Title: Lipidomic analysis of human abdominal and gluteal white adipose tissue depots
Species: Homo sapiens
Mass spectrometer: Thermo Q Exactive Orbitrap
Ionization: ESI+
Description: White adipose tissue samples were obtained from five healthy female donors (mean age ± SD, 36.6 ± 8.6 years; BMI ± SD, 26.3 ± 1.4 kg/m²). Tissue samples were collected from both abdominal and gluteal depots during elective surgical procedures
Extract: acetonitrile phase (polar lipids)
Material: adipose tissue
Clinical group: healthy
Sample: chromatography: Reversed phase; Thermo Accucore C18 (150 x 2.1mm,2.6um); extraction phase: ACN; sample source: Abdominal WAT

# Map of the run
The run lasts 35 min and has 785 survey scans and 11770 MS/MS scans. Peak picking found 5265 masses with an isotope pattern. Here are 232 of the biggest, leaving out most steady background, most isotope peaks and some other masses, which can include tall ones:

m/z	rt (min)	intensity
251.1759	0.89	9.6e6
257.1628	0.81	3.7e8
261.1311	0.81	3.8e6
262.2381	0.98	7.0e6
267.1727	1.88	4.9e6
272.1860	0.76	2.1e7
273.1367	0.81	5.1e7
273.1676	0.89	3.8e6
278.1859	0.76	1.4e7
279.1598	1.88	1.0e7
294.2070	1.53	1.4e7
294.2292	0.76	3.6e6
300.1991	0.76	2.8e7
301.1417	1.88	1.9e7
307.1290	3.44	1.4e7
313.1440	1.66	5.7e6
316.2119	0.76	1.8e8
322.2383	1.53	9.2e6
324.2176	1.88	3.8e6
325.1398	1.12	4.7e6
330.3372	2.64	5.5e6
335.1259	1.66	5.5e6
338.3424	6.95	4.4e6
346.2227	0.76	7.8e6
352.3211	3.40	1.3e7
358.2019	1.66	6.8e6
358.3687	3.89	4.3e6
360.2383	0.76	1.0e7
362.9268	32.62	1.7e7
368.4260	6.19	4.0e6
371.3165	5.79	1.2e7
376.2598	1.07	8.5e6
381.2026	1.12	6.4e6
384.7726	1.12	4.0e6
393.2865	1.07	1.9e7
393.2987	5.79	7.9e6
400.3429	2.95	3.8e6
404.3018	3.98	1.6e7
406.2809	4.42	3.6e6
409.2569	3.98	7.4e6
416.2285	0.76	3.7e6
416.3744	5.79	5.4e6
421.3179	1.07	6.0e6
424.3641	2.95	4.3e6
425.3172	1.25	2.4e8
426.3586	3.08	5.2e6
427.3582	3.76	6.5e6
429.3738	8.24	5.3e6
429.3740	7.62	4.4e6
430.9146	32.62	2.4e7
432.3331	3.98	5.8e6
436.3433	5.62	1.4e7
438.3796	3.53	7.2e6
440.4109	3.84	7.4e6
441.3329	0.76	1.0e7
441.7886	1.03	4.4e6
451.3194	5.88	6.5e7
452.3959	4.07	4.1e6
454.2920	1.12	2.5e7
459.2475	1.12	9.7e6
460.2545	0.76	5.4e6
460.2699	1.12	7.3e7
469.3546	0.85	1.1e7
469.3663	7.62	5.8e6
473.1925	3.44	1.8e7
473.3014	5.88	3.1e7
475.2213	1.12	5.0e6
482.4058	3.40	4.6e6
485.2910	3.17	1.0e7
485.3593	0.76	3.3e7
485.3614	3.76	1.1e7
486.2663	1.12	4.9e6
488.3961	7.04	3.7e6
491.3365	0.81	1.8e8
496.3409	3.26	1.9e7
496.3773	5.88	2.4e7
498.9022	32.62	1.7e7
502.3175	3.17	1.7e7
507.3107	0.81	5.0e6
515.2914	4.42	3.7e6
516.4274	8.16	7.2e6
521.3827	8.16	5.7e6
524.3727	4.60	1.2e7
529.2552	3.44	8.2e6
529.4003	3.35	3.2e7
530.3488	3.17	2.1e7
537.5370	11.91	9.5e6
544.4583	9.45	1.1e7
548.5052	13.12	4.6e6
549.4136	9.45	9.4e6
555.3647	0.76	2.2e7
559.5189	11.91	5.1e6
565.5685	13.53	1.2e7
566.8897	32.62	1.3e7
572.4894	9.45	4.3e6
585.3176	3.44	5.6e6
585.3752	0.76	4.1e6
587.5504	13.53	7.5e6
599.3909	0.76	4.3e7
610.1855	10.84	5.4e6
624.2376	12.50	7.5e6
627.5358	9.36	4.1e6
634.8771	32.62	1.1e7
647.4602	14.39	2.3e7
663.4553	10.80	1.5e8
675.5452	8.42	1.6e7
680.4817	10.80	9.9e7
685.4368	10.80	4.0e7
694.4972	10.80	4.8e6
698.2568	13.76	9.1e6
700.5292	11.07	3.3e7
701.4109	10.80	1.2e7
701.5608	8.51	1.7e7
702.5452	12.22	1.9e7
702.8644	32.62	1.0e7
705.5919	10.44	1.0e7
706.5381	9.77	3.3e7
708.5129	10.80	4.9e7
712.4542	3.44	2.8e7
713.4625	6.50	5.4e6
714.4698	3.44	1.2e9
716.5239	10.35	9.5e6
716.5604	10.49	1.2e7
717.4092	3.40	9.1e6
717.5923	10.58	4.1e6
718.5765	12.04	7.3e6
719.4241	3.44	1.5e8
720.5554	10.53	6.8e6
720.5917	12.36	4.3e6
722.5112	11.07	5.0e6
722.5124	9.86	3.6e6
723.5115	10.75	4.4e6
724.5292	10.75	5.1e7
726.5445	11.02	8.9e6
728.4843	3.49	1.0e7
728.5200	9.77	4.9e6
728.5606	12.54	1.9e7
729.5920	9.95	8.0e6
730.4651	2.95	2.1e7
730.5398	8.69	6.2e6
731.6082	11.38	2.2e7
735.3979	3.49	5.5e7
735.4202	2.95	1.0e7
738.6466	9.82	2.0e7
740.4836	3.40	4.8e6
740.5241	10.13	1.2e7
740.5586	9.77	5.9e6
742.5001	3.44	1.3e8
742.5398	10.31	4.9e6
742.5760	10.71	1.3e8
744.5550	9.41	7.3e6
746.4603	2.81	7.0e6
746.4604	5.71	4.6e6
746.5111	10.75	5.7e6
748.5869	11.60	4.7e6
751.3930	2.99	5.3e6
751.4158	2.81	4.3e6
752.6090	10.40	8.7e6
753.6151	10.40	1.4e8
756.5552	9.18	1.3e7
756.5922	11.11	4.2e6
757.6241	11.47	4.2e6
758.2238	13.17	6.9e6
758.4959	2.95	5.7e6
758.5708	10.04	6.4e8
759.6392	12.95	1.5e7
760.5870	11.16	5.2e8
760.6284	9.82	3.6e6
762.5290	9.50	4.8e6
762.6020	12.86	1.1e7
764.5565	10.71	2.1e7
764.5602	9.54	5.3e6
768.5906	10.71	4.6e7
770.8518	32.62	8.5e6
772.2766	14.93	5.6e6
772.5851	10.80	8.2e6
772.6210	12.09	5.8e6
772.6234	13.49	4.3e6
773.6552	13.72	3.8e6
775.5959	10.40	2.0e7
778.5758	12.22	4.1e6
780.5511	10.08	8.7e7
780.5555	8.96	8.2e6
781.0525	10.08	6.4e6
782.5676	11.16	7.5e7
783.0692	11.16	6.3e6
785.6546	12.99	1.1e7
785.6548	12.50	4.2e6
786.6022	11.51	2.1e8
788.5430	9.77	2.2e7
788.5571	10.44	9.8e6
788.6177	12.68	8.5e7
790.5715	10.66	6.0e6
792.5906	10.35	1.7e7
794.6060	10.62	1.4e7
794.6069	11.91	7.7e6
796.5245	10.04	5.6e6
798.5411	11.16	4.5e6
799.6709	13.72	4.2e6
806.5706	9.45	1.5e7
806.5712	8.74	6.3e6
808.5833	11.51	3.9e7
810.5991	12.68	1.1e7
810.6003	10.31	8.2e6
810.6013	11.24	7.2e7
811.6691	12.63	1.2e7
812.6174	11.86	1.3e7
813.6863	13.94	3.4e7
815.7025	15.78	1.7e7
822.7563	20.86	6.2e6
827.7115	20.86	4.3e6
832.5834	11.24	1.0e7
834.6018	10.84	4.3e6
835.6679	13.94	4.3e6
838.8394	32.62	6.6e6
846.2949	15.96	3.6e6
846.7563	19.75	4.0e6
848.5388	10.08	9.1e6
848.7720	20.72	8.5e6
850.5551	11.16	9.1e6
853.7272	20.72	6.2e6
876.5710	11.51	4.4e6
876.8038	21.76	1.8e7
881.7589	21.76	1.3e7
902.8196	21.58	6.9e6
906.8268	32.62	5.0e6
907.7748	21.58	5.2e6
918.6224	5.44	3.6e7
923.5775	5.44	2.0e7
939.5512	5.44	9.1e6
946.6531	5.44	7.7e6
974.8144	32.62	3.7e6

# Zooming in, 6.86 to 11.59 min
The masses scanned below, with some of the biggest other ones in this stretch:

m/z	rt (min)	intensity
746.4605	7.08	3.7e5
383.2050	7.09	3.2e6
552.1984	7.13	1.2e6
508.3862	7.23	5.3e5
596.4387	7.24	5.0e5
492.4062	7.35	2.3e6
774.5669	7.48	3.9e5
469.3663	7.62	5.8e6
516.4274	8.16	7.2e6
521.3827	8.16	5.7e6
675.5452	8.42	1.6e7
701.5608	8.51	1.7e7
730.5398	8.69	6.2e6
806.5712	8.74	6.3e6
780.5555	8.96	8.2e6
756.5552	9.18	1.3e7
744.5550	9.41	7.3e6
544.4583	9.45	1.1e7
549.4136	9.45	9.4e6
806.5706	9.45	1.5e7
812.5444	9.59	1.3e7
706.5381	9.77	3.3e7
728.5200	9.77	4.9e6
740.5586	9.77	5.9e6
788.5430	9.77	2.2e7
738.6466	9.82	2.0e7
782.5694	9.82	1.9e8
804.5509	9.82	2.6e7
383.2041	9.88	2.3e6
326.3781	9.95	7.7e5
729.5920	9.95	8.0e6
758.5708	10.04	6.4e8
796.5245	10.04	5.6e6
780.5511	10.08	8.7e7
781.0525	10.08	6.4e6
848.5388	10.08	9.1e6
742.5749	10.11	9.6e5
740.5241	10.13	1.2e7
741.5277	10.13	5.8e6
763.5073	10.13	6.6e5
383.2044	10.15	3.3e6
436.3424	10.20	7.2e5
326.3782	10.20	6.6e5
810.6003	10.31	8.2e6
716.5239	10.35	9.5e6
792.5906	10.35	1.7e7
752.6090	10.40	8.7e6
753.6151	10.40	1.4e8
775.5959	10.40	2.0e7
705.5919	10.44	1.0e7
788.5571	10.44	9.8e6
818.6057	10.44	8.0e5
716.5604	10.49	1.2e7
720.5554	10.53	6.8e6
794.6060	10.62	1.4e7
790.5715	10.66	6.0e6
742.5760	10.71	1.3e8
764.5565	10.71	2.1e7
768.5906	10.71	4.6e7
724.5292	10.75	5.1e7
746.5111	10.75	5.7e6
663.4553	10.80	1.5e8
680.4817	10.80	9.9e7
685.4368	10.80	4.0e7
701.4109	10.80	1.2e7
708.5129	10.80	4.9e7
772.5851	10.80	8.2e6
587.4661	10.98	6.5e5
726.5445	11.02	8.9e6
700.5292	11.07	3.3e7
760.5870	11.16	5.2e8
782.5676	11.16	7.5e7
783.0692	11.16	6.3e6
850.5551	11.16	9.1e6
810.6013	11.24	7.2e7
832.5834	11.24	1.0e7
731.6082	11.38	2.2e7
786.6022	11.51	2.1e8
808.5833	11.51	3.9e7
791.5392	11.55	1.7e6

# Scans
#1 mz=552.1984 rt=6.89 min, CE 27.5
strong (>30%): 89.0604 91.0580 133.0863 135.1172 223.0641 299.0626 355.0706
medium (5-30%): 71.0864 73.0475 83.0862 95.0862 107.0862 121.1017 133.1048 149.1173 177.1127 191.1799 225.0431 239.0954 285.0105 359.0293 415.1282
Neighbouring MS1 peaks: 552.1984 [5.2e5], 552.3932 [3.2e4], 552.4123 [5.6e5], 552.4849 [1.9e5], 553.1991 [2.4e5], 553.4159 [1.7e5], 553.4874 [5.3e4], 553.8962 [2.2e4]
By mass alone: 149.1173 C7H17O3+, 135.1172 C10H15+, 133.0863 C6H13O3+, 121.1017 C9H13+, 107.0862 C8H11+, 95.0862 C7H11+, 89.0604 C4H9O2+, 83.0862 C6H11+. No confident formula. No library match. The spectrum may be mixed.

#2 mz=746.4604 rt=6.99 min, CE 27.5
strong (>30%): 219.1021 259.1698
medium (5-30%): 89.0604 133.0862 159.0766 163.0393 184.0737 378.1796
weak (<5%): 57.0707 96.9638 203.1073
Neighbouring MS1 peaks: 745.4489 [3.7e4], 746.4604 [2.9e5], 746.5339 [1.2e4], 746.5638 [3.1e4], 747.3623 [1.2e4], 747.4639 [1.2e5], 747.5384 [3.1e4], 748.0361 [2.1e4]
By mass alone: 159.0766 C6H11N2O3+, 133.0862 C6H13O3+, 89.0604 C4H9O2+. Ranked ion formulas (unconfirmed): C40H64N3O10+, score 0.23. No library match.

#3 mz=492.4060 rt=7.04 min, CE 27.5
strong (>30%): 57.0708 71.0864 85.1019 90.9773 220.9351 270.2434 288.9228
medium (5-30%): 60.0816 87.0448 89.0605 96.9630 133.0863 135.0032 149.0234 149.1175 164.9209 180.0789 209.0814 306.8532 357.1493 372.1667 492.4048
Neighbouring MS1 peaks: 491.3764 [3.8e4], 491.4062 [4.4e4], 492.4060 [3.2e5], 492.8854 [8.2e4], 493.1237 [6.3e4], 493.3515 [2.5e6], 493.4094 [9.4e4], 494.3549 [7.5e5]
Ion formula probably C30H54NO4+.
Peak assignments: 57.0708: C4H9+; 71.0864: C5H11+; 85.1019: C6H13+; 87.0448: C4H7O2+; 149.0234: C8H5O3+; 149.1175: C7H17O3+; 209.0814: C11H13O4+; 270.2434: C16H32NO2+; 492.4048: C30H54NO4+ (precursor)

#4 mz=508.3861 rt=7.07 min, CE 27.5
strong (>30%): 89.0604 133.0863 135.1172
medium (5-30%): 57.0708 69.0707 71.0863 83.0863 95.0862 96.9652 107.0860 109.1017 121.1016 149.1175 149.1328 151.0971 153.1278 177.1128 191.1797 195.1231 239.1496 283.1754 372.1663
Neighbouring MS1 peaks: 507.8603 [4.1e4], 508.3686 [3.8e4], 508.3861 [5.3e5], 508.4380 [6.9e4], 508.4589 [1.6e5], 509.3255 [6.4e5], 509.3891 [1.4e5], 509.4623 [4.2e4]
Likely formula C26H50O8 ([M+NH4]+, ion C26H54NO8+).
Peak assignments: 57.0708: C4H9+; 69.0707: C5H9+; 71.0863: C5H11+; 83.0863: C6H11+; 89.0604: C4H9O2+; 95.0862: C7H11+; 107.0860: C8H11+; 109.1017: C8H13+; 121.1016: C9H13+; 133.0863: C6H13O3+; 135.1172: C10H15+; 149.1175: C7H17O3+; 149.1328: C11H17+; 151.0971: C6H15O4+; 153.1278: C10H17O+; 177.1128: C8H17O4+; 191.1797: C14H23+; 195.1231: C8H19O5+; 239.1496: C10H23O6+; 283.1754: C12H27O7+

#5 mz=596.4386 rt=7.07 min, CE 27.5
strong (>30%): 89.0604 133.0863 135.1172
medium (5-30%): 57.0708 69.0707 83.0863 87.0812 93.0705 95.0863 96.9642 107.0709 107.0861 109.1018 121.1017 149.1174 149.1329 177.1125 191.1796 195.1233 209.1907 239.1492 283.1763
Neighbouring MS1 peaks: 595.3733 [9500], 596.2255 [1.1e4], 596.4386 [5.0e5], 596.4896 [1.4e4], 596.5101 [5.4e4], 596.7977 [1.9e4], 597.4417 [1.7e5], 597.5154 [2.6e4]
Ion formula probably C30H62NO10+.
Peak assignments: 57.0708: C4H9+; 69.0707: C5H9+; 83.0863: C6H11+; 87.0812: C5H11O+; 89.0604: C4H9O2+; 93.0705: C7H9+; 95.0863: C7H11+; 107.0709: C4H11O3+; 107.0861: C8H11+; 109.1018: C8H13+; 121.1017: C9H13+; 133.0863: C6H13O3+; 135.1172: C10H15+; 149.1174: C7H17O3+; 149.1329: C11H17+; 177.1125: C8H17O4+; 191.1796: C14H23+; 195.1233: C8H19O5+; 209.1907: C14H25O+; 239.1492: C10H23O6+; 283.1763: C12H27O7+

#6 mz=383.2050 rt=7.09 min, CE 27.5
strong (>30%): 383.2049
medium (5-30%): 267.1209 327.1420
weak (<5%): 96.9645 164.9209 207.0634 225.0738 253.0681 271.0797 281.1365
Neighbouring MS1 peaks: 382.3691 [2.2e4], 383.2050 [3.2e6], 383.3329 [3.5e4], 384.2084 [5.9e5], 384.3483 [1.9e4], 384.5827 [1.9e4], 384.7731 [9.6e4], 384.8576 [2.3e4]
[M+Na]+ of C18H32O7, probably Tributyl citrate, CCCCOC(=O)CC(O)(CC(=O)OCCCC)C(=O)OCCCC.
Chance of each structure for C18H32O7 [M+Na]+: Tributyl citrate, CCCCOC(=O)CC(O)(CC(=O)OCCCC)C(=O)OCCCC (0.89); tris(2-methylpropyl) 2-hydroxypropane-1,2,3-tricarboxylate, CC(C)COC(=O)CC(O)(CC(=O)OCC(C)C)C(=O)OCC(C)C (0.06); none of these (0.05)
Peak assignments: 207.0634: C9H12NaO4+; 225.0738: C9H14NaO5+; 267.1209: C12H20NaO5+; 271.0797: C10H16NaO7+; 281.1365: C13H22NaO5+; 327.1420: C14H24NaO7+ (loss of C4H8); 383.2049: C18H32NaO7+ (precursor)

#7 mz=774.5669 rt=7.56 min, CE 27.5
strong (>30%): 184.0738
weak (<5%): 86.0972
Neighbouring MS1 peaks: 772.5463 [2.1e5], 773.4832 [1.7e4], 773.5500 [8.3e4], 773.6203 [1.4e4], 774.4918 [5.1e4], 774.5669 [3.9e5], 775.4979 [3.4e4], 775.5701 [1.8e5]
Likely the lipid PC 34:2;O (C42H80NO9P, [M+H]+).
Peak assignments: 86.0972: C5H12N+; 184.0738: C5H15NO4P+

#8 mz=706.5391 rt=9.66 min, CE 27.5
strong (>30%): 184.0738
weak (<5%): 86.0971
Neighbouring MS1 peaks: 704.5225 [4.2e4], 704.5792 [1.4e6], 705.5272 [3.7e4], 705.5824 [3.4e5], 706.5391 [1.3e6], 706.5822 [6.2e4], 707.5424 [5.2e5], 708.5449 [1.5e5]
Lipid PC 30:0 (C38H76NO8P, [M+H]+); chains and positions are not fixed.
Peak assignments: 86.0971: C5H12N+; 184.0738: C5H15NO4P+

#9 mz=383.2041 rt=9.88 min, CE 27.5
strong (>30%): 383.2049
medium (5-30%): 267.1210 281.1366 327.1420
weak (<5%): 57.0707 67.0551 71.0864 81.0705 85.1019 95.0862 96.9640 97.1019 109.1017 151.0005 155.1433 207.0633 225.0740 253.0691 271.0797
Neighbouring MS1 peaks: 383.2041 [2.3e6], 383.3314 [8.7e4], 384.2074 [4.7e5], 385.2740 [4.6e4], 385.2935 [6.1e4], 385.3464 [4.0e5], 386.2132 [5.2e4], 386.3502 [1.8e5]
[M+Na]+ of C18H32O7, probably Tributyl citrate, CCCCOC(=O)CC(O)(CC(=O)OCCCC)C(=O)OCCCC.
Chance of each structure for C18H32O7 [M+Na]+: Tributyl citrate, CCCCOC(=O)CC(O)(CC(=O)OCCCC)C(=O)OCCCC (0.89); tris(2-methylpropyl) 2-hydroxypropane-1,2,3-tricarboxylate, CC(C)COC(=O)CC(O)(CC(=O)OCC(C)C)C(=O)OCC(C)C (0.06); none of these (0.05)
Peak assignments: 57.0707: C4H9+ from *CCCC; 71.0864: C5H11+; 81.0705: C6H9+; 85.1019: C6H13+; 95.0862: C7H11+; 155.1433: C10H19O+; 207.0633: C9H12NaO4+; 225.0740: C9H14NaO5+; 267.1210: C12H20NaO5+; 271.0797: C10H16NaO7+; 281.1366: C13H22NaO5+; 327.1420: C14H24NaO7+ (loss of C4H8); 383.2049: C18H32NaO7+ (precursor)

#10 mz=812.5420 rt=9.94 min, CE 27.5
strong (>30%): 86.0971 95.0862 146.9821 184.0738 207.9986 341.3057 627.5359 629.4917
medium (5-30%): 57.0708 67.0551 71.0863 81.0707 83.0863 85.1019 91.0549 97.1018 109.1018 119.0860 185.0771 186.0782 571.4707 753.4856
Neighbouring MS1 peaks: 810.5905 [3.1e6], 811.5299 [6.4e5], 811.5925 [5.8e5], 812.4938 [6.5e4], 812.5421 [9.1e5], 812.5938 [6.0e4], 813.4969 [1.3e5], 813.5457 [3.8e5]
By mass alone: 119.0860 C9H11+, 109.1018 C8H13+, 97.1018 C7H13+, 95.0862 C7H11+, 91.0549 C7H7+, 86.0971 C5H12N+, 85.1019 C6H13+, 83.0863 C6H11+, 81.0707 C6H9+. No confident formula. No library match.

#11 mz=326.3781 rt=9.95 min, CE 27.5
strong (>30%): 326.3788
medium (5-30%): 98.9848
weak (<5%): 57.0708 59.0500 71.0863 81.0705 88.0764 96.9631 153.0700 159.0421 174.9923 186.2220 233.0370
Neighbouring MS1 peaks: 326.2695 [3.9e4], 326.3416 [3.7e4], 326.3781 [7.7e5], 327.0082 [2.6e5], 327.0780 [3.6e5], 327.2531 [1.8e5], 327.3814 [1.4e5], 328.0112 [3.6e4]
Ion formula probably C22H48N+.

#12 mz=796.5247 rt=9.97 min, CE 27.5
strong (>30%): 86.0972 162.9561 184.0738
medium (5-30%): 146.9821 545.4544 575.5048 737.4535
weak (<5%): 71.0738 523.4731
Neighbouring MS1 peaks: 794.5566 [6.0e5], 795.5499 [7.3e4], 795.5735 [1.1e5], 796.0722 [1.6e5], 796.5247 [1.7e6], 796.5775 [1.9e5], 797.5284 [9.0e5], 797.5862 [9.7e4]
Likely the lipid PC 34:2 (C42H80NO8P, [M+K]+). Another ion of the same compound would help confirm this.
Peak assignments: 86.0972: C5H12N+; 162.9561: C2H5KO4P+; 575.5048: C37H67O4+; 737.4535: C39H71KO8P+ (loss of C3H9N)

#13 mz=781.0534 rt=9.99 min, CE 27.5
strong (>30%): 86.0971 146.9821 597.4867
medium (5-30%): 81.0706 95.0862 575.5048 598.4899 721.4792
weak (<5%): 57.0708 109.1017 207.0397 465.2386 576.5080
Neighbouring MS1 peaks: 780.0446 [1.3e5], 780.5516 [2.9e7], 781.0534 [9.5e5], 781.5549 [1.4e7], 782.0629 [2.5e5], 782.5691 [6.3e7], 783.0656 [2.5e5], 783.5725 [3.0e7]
By mass alone: 95.0862 C7H11+, 86.0971 C5H12N+, 81.0706 C6H9+. No confident formula. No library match.

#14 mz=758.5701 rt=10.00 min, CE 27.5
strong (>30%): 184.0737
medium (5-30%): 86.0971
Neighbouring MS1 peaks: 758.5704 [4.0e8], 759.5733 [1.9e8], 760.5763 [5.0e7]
Appears at about the same time as scan 12, and together they fit one molecule, C42H80NO8P, as [M+K]+ there and [M+H]+ here. Lipid PC 34:2 (C42H80NO8P, [M+H]+); chains and positions are not fixed.
Peak assignments: 86.0971: C5H12N+; 184.0737: C5H15NO4P+

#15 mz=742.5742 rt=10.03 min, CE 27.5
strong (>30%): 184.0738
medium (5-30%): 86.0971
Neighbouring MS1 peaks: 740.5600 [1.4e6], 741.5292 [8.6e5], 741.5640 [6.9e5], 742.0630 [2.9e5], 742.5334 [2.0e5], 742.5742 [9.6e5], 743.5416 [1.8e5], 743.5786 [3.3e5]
Likely formula C42H80NO7P ([M+H]+, ion C42H81NO7P+).
Peak assignments: 86.0971: C5H12N+; 184.0738: C5H15NO4P+

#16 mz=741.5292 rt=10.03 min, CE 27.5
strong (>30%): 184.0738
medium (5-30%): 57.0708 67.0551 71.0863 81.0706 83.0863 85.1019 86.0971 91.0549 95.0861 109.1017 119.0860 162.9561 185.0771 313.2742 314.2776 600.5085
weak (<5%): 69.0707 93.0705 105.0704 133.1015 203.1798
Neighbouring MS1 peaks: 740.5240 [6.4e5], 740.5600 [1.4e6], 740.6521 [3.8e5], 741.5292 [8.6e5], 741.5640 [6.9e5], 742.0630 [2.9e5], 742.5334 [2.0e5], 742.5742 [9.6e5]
Composition C41H75NO8P+; not identified further. The selected precursor is its M+1 isotope peak.

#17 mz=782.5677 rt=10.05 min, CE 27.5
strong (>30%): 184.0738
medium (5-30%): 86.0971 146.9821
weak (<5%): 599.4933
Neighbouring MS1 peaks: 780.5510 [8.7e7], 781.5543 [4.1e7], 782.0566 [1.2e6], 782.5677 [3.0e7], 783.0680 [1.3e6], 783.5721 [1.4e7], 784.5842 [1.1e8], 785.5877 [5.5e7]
Ion formula probably C42H82NNaO8P+.
Peak assignments: 86.0971: C5H12N+; 146.9821: C2H5NaO4P+

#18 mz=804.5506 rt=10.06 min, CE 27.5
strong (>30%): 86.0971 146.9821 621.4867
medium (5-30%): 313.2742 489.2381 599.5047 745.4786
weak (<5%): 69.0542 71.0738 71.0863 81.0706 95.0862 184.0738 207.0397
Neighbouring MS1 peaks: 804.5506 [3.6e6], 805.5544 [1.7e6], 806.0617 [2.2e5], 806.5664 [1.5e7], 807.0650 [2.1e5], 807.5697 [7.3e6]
A weak lead: PC 36:4, C44H80NO8P, [M+Na]+.
Peak assignments: 86.0971: C5H12N+; 95.0862: C7H11+; 146.9821: C2H5NaO4P+; 207.0397: C5H13NaO5P+; 313.2742: C19H37O3+; 489.2381: C25H39NaO6P+; 745.4786: C41H71NaO8P+ (loss of C3H9N)

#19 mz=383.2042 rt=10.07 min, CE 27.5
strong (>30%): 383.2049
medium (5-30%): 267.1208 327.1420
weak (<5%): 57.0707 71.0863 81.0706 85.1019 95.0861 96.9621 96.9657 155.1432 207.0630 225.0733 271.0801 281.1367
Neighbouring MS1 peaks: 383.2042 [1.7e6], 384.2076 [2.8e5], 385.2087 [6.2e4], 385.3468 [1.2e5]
[M+Na]+ of C18H32O7, probably Tributyl citrate, CCCCOC(=O)CC(O)(CC(=O)OCCCC)C(=O)OCCCC.
Chance of each structure for C18H32O7 [M+Na]+: Tributyl citrate, CCCCOC(=O)CC(O)(CC(=O)OCCCC)C(=O)OCCCC (0.89); tris(2-methylpropyl) 2-hydroxypropane-1,2,3-tricarboxylate, CC(C)COC(=O)CC(O)(CC(=O)OCC(C)C)C(=O)OCC(C)C (0.06); none of these (0.05)
Peak assignments: 57.0707: C4H9+ from *CCCC; 71.0863: C5H11+; 81.0706: C6H9+; 85.1019: C6H13+; 95.0861: C7H11+; 207.0630: C9H12NaO4+; 225.0733: C9H14NaO5+; 267.1208: C12H20NaO5+; 281.1367: C13H22NaO5+; 327.1420: C14H24NaO7+ (loss of C4H8); 383.2049: C18H32NaO7+ (precursor)

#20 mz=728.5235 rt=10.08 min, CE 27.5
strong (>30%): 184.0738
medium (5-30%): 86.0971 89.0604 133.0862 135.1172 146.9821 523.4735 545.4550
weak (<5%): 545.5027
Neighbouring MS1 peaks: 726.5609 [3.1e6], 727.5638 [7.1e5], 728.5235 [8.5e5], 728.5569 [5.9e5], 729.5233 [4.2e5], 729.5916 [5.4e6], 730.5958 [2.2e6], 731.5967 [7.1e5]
This mass peaks at the same time as that of scan 8, and the two masses fit one molecule, C38H76NO8P, as [M+H]+ there and [M+Na]+ here. So this ion is probably C38H76NNaO8P+.
Peak assignments: 86.0971: C5H12N+; 135.1172: C10H15+; 146.9821: C2H5NaO4P+; 523.4735: C33H63O4+; 545.4550: C33H62NaO4+

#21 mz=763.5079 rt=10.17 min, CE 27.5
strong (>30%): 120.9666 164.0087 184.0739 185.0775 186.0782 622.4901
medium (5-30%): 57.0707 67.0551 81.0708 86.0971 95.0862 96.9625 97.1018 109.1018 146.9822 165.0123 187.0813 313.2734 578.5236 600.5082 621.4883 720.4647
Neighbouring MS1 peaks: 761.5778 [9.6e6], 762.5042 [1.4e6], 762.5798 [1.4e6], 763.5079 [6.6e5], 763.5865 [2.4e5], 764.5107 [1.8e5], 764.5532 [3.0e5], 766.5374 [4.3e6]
Mass differences fit C2H8NO4P to 622.4901. By mass alone: 109.1018 C8H13+, 97.1018 C7H13+, 95.0862 C7H11+, 86.0971 C5H12N+. No confident formula. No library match.

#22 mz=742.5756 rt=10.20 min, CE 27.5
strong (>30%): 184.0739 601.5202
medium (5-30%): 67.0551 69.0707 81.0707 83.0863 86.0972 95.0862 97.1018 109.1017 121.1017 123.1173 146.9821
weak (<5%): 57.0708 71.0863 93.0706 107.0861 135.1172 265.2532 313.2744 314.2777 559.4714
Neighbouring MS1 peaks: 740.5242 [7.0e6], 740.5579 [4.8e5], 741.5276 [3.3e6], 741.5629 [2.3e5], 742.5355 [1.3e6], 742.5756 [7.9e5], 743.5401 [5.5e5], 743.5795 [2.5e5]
Likely formula C42H80NO7P ([M+H]+, ion C42H81NO7P+). The spectrum may be mixed.
Peak assignments: 57.0708: C4H9+; 67.0551: C5H7+; 69.0707: C5H9+; 81.0707: C6H9+; 83.0863: C6H11+; 86.0972: C5H12N+; 95.0862: C7H11+; 97.1018: C7H13+; 109.1017: C8H13+; 121.1017: C9H13+; 123.1173: C9H15+; 135.1172: C10H15+; 184.0739: C5H15NO4P+; 265.2532: C18H33O+; 601.5202: C39H69O4+

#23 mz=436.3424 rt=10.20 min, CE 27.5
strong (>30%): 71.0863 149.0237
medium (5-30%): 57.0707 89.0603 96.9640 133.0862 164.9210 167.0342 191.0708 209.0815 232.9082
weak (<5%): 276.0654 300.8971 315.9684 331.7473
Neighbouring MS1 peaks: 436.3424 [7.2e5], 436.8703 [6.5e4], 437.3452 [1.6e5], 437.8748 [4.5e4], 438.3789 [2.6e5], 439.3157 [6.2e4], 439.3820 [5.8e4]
[M+NH4]+ of C26H42O4; a weak lead is Diisononyl phthalate, CC(C)CCCCCCOC(=O)c1ccccc1C(=O)OCCCCCCC(C)C or something close to it.
Chance of each structure for C26H42O4 [M+NH4]+: Diisononyl phthalate, CC(C)CCCCCCOC(=O)c1ccccc1C(=O)OCCCCCCC(C)C (0.27); 3-O-pentadecyl 1-O-propyl benzene-1,3-dicarboxylate, CCCCCCCCCCCCCCCOC(=O)c1cccc(C(=O)OCCC)c1 (0.03); Dinonyl phthalate, CCCCCCCCCOC(=O)c1ccccc1C(=O)OCCCCCCCCC (0.03); Octyl decyl phthalate, CCCCCCCCCCOC(=O)c1ccccc1C(=O)OCCCCCCCC (0.03); none of these (0.64)
Peak assignments: 57.0707: C4H9+; 71.0863: C5H11+; 149.0237: C8H5O3+; 167.0342: C8H7O4+; 191.0708: C11H11O3+; 209.0815: C11H13O4+

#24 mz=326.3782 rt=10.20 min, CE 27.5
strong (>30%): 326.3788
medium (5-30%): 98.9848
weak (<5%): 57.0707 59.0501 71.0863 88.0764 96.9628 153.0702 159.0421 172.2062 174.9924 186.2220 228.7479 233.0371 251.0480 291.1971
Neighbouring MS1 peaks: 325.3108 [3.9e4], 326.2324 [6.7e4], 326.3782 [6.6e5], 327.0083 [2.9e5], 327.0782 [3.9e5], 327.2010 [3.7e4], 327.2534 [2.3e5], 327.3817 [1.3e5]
Ion formula probably C22H48N+.

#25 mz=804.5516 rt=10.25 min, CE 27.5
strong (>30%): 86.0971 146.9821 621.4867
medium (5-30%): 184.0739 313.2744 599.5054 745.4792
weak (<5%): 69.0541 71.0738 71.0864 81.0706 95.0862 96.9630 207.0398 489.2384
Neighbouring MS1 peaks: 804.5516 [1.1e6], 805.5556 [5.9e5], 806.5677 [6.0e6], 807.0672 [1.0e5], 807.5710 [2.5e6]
A weak lead: PC 36:4, C44H80NO8P, [M+Na]+.
Peak assignments: 86.0971: C5H12N+; 146.9821: C2H5NaO4P+; 207.0398: C5H13NaO5P+; 313.2744: C19H37O3+; 489.2384: C25H39NaO6P+; 599.5054: C39H67O4+; 745.4792: C41H71NaO8P+ (loss of C3H9N)

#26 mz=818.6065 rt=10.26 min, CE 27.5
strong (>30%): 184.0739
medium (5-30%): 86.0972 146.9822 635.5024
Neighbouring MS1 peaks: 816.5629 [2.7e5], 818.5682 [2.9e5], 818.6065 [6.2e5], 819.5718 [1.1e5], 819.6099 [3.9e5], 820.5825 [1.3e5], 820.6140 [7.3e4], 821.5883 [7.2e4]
Likely formula C48H84NO7P ([M+H]+, ion C48H85NO7P+).
Peak assignments: 86.0972: C5H12N+; 184.0739: C5H15NO4P+; 635.5024: C35H72O7P+

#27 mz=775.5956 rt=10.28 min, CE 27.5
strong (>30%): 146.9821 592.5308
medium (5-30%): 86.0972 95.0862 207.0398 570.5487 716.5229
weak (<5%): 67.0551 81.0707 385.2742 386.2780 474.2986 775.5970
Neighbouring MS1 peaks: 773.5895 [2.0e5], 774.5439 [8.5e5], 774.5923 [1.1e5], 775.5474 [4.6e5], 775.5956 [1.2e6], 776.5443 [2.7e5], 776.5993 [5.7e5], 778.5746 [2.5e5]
Ion formula probably C42H84N2O8P+. Another ion of the same compound would help confirm this. Some main peaks are unassigned, so the spectrum may be mixed.

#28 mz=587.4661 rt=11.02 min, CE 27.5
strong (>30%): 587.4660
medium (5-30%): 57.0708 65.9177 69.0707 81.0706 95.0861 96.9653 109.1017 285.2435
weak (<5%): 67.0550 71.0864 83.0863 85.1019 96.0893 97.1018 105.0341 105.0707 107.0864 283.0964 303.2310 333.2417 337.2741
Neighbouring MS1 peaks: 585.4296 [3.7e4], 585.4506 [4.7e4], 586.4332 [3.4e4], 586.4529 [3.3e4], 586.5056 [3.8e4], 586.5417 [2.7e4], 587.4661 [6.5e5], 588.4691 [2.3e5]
Ion formula probably C35H64NaO5+.
Peak assignments: 57.0708: C4H9+; 67.0550: C5H7+; 69.0707: C5H9+; 71.0864: C5H11+; 81.0706: C6H9+; 83.0863: C6H11+; 85.1019: C6H13+; 95.0861: C7H11+; 97.1018: C7H13+; 105.0341: C7H5O+; 105.0707: C8H9+; 107.0864: C8H11+; 109.1017: C8H13+; 285.2435: C17H33O3+; 303.2310: C18H32NaO2+; 333.2417: C19H34NaO3+; 337.2741: C21H37O3+; 587.4660: C35H64NaO5+ (precursor)

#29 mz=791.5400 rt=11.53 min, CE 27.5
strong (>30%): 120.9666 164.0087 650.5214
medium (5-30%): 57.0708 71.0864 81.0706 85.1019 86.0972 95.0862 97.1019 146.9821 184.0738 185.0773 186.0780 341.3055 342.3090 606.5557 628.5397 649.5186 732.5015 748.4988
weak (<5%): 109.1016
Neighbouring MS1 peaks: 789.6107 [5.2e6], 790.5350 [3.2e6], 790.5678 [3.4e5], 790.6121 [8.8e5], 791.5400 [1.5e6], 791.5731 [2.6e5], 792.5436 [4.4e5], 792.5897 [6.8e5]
Mass differences fit C2H8NO4P to 650.5214. By mass alone: 97.1019 C7H13+, 95.0862 C7H11+, 86.0972 C5H12N+, 85.1019 C6H13+, 81.0706 C6H9+. No confident formula. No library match.

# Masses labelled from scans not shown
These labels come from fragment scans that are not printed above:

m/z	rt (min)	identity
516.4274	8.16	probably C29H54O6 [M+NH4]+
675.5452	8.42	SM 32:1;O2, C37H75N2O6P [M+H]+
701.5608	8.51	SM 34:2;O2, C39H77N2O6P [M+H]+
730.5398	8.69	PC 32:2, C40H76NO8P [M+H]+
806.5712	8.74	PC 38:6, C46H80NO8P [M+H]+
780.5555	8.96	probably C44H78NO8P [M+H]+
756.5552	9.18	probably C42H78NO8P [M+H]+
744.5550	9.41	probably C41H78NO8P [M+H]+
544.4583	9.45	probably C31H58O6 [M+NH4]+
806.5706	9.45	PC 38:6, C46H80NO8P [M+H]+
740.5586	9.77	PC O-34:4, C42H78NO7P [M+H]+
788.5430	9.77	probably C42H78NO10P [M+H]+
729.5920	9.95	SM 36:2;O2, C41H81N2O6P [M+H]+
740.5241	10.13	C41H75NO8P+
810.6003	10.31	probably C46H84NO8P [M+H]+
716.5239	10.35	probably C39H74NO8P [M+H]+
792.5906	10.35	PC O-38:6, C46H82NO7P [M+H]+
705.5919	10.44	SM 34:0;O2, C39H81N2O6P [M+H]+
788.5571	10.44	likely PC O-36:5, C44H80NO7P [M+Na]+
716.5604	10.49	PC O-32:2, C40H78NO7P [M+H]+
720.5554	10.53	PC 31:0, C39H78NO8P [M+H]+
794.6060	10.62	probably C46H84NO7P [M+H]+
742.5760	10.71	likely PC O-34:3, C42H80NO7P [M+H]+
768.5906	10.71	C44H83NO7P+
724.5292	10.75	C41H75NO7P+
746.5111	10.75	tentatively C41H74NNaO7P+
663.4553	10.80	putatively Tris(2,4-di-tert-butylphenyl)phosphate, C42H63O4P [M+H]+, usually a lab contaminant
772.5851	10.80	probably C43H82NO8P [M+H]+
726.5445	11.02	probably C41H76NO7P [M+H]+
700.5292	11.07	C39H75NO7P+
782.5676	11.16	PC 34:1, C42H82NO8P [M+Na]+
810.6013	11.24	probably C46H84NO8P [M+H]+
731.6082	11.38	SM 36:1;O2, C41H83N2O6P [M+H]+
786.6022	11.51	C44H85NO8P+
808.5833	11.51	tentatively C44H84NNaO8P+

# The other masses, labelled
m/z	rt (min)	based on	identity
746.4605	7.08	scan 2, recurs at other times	unknown (perhaps background, or a peak's tail)
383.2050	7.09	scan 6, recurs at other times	likely Tributyl citrate, C18H32O7 [M+Na]+, usually a lab contaminant (perhaps background, or a peak's tail)
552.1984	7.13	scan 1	unknown
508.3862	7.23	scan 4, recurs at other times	probably C26H50O8 [M+NH4]+ (perhaps background, or a peak's tail)
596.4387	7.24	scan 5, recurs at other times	tentatively C30H62NO10+ (perhaps background, or a peak's tail)
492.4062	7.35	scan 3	tentatively C30H54NO4+
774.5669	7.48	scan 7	likely PC 34:2;O, C42H80NO9P [M+H]+
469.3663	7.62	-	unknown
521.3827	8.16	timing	probably [M+Na]+ of the molecule that gives 516.4274 (C29H54O6)
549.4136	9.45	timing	probably [M+Na]+ of the molecule that gives 544.4583 (C31H58O6)
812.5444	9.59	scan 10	unknown
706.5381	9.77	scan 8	PC 30:0, C38H76NO8P [M+H]+
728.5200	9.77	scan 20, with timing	probably [M+Na]+ of the molecule that gives 706.5381 (PC 30:0)
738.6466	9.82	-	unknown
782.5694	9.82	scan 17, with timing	tentatively C42H82NNaO8P+, though it may just be [M+H]+ of the molecule that gives 804.5509 (tentatively PC 36:4)
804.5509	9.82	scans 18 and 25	tentatively PC 36:4, C44H80NO8P [M+Na]+
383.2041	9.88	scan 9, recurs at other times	likely Tributyl citrate, C18H32O7 [M+Na]+, usually a lab contaminant (perhaps background, or a peak's tail)
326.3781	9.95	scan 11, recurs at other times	tentatively C22H48N+ (perhaps background, or a peak's tail)
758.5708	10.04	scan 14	PC 34:2, C42H80NO8P [M+H]+
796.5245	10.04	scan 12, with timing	probably [M+K]+ of the molecule that gives 758.5708 (PC 34:2)
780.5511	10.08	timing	probably [M+Na]+ of the molecule that gives 758.5708 (PC 34:2)
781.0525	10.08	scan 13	unknown
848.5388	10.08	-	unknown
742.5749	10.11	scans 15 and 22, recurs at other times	probably C42H80NO7P [M+H]+ (perhaps background, or a peak's tail)
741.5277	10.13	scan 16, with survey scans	probably an isotope peak of 740.5241
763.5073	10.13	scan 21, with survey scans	probably an isotope peak of 762.5044
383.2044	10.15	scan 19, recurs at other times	likely Tributyl citrate, C18H32O7 [M+Na]+, usually a lab contaminant (perhaps background, or a peak's tail)
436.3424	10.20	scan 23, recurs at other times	tentatively Diisononyl phthalate or an isomer, C26H42O4 [M+NH4]+, usually a lab contaminant (perhaps background, or a peak's tail)
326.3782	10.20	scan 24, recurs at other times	tentatively C22H48N+ (perhaps background, or a peak's tail)
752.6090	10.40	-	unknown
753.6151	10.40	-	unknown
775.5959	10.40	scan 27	tentatively C42H84N2O8P+ (the spectrum may be mixed)
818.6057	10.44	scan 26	probably C48H84NO7P [M+H]+
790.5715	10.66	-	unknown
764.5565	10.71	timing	probably [M+Na]+ of the molecule that gives 742.5760 (likely PC O-34:3)
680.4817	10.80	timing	probably [M+NH4]+ of the molecule that gives 663.4553 (putatively Tris(2,4-di-tert-butylphenyl)phosphate), usually a lab contaminant
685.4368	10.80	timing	probably [M+Na]+ of the molecule that gives 663.4553 (putatively Tris(2,4-di-tert-butylphenyl)phosphate), usually a lab contaminant
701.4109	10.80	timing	probably [M+K]+ of the molecule that gives 663.4553 (putatively Tris(2,4-di-tert-butylphenyl)phosphate), usually a lab contaminant
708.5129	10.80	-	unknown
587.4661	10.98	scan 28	tentatively C35H64NaO5+
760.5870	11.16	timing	probably [M+H]+ of the molecule that gives 782.5676 (PC 34:1)
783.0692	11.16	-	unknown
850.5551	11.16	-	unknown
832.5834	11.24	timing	probably [M+Na]+ of the molecule that gives 810.6013 (C46H84NO8P)
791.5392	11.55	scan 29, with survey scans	probably an isotope peak of 790.5352

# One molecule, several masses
- At 8.16 min, 2 masses probably come from one molecule, C29H54O6: 516.4274 [M+NH4]+ and 521.3827 [M+Na]+.
- At 9.45 min, 2 masses probably come from one molecule, C31H58O6: 544.4583 [M+NH4]+ and 549.4136 [M+Na]+.
- At 9.77 min, 2 masses probably come from one molecule, PC 30:0 (C38H76NO8P): 706.5381 [M+H]+ and 728.5200 [M+Na]+.
- At 10.04 min, 3 masses probably come from one molecule, PC 34:2 (C42H80NO8P): 758.5708 [M+H]+, 780.5511 [M+Na]+ and 796.5245 [M+K]+.
- At 10.71 min, 2 masses probably come from one molecule, likely PC O-34:3 (C42H80NO7P): 742.5760 [M+H]+ and 764.5565 [M+Na]+.
- At 10.80 min, 4 masses probably come from one molecule, putatively Tris(2,4-di-tert-butylphenyl)phosphate (C42H63O4P), usually a lab contaminant: 663.4553 [M+H]+, 685.4368 [M+Na]+, 680.4817 [M+NH4]+ and 701.4109 [M+K]+.
- At 11.16 min, 2 masses probably come from one molecule, PC 34:1 (C42H82NO8P): 782.5676 [M+Na]+ and 760.5870 [M+H]+.
- At 11.24 min, 2 masses probably come from one molecule, C46H84NO8P: 810.6013 [M+H]+ and 832.5834 [M+Na]+.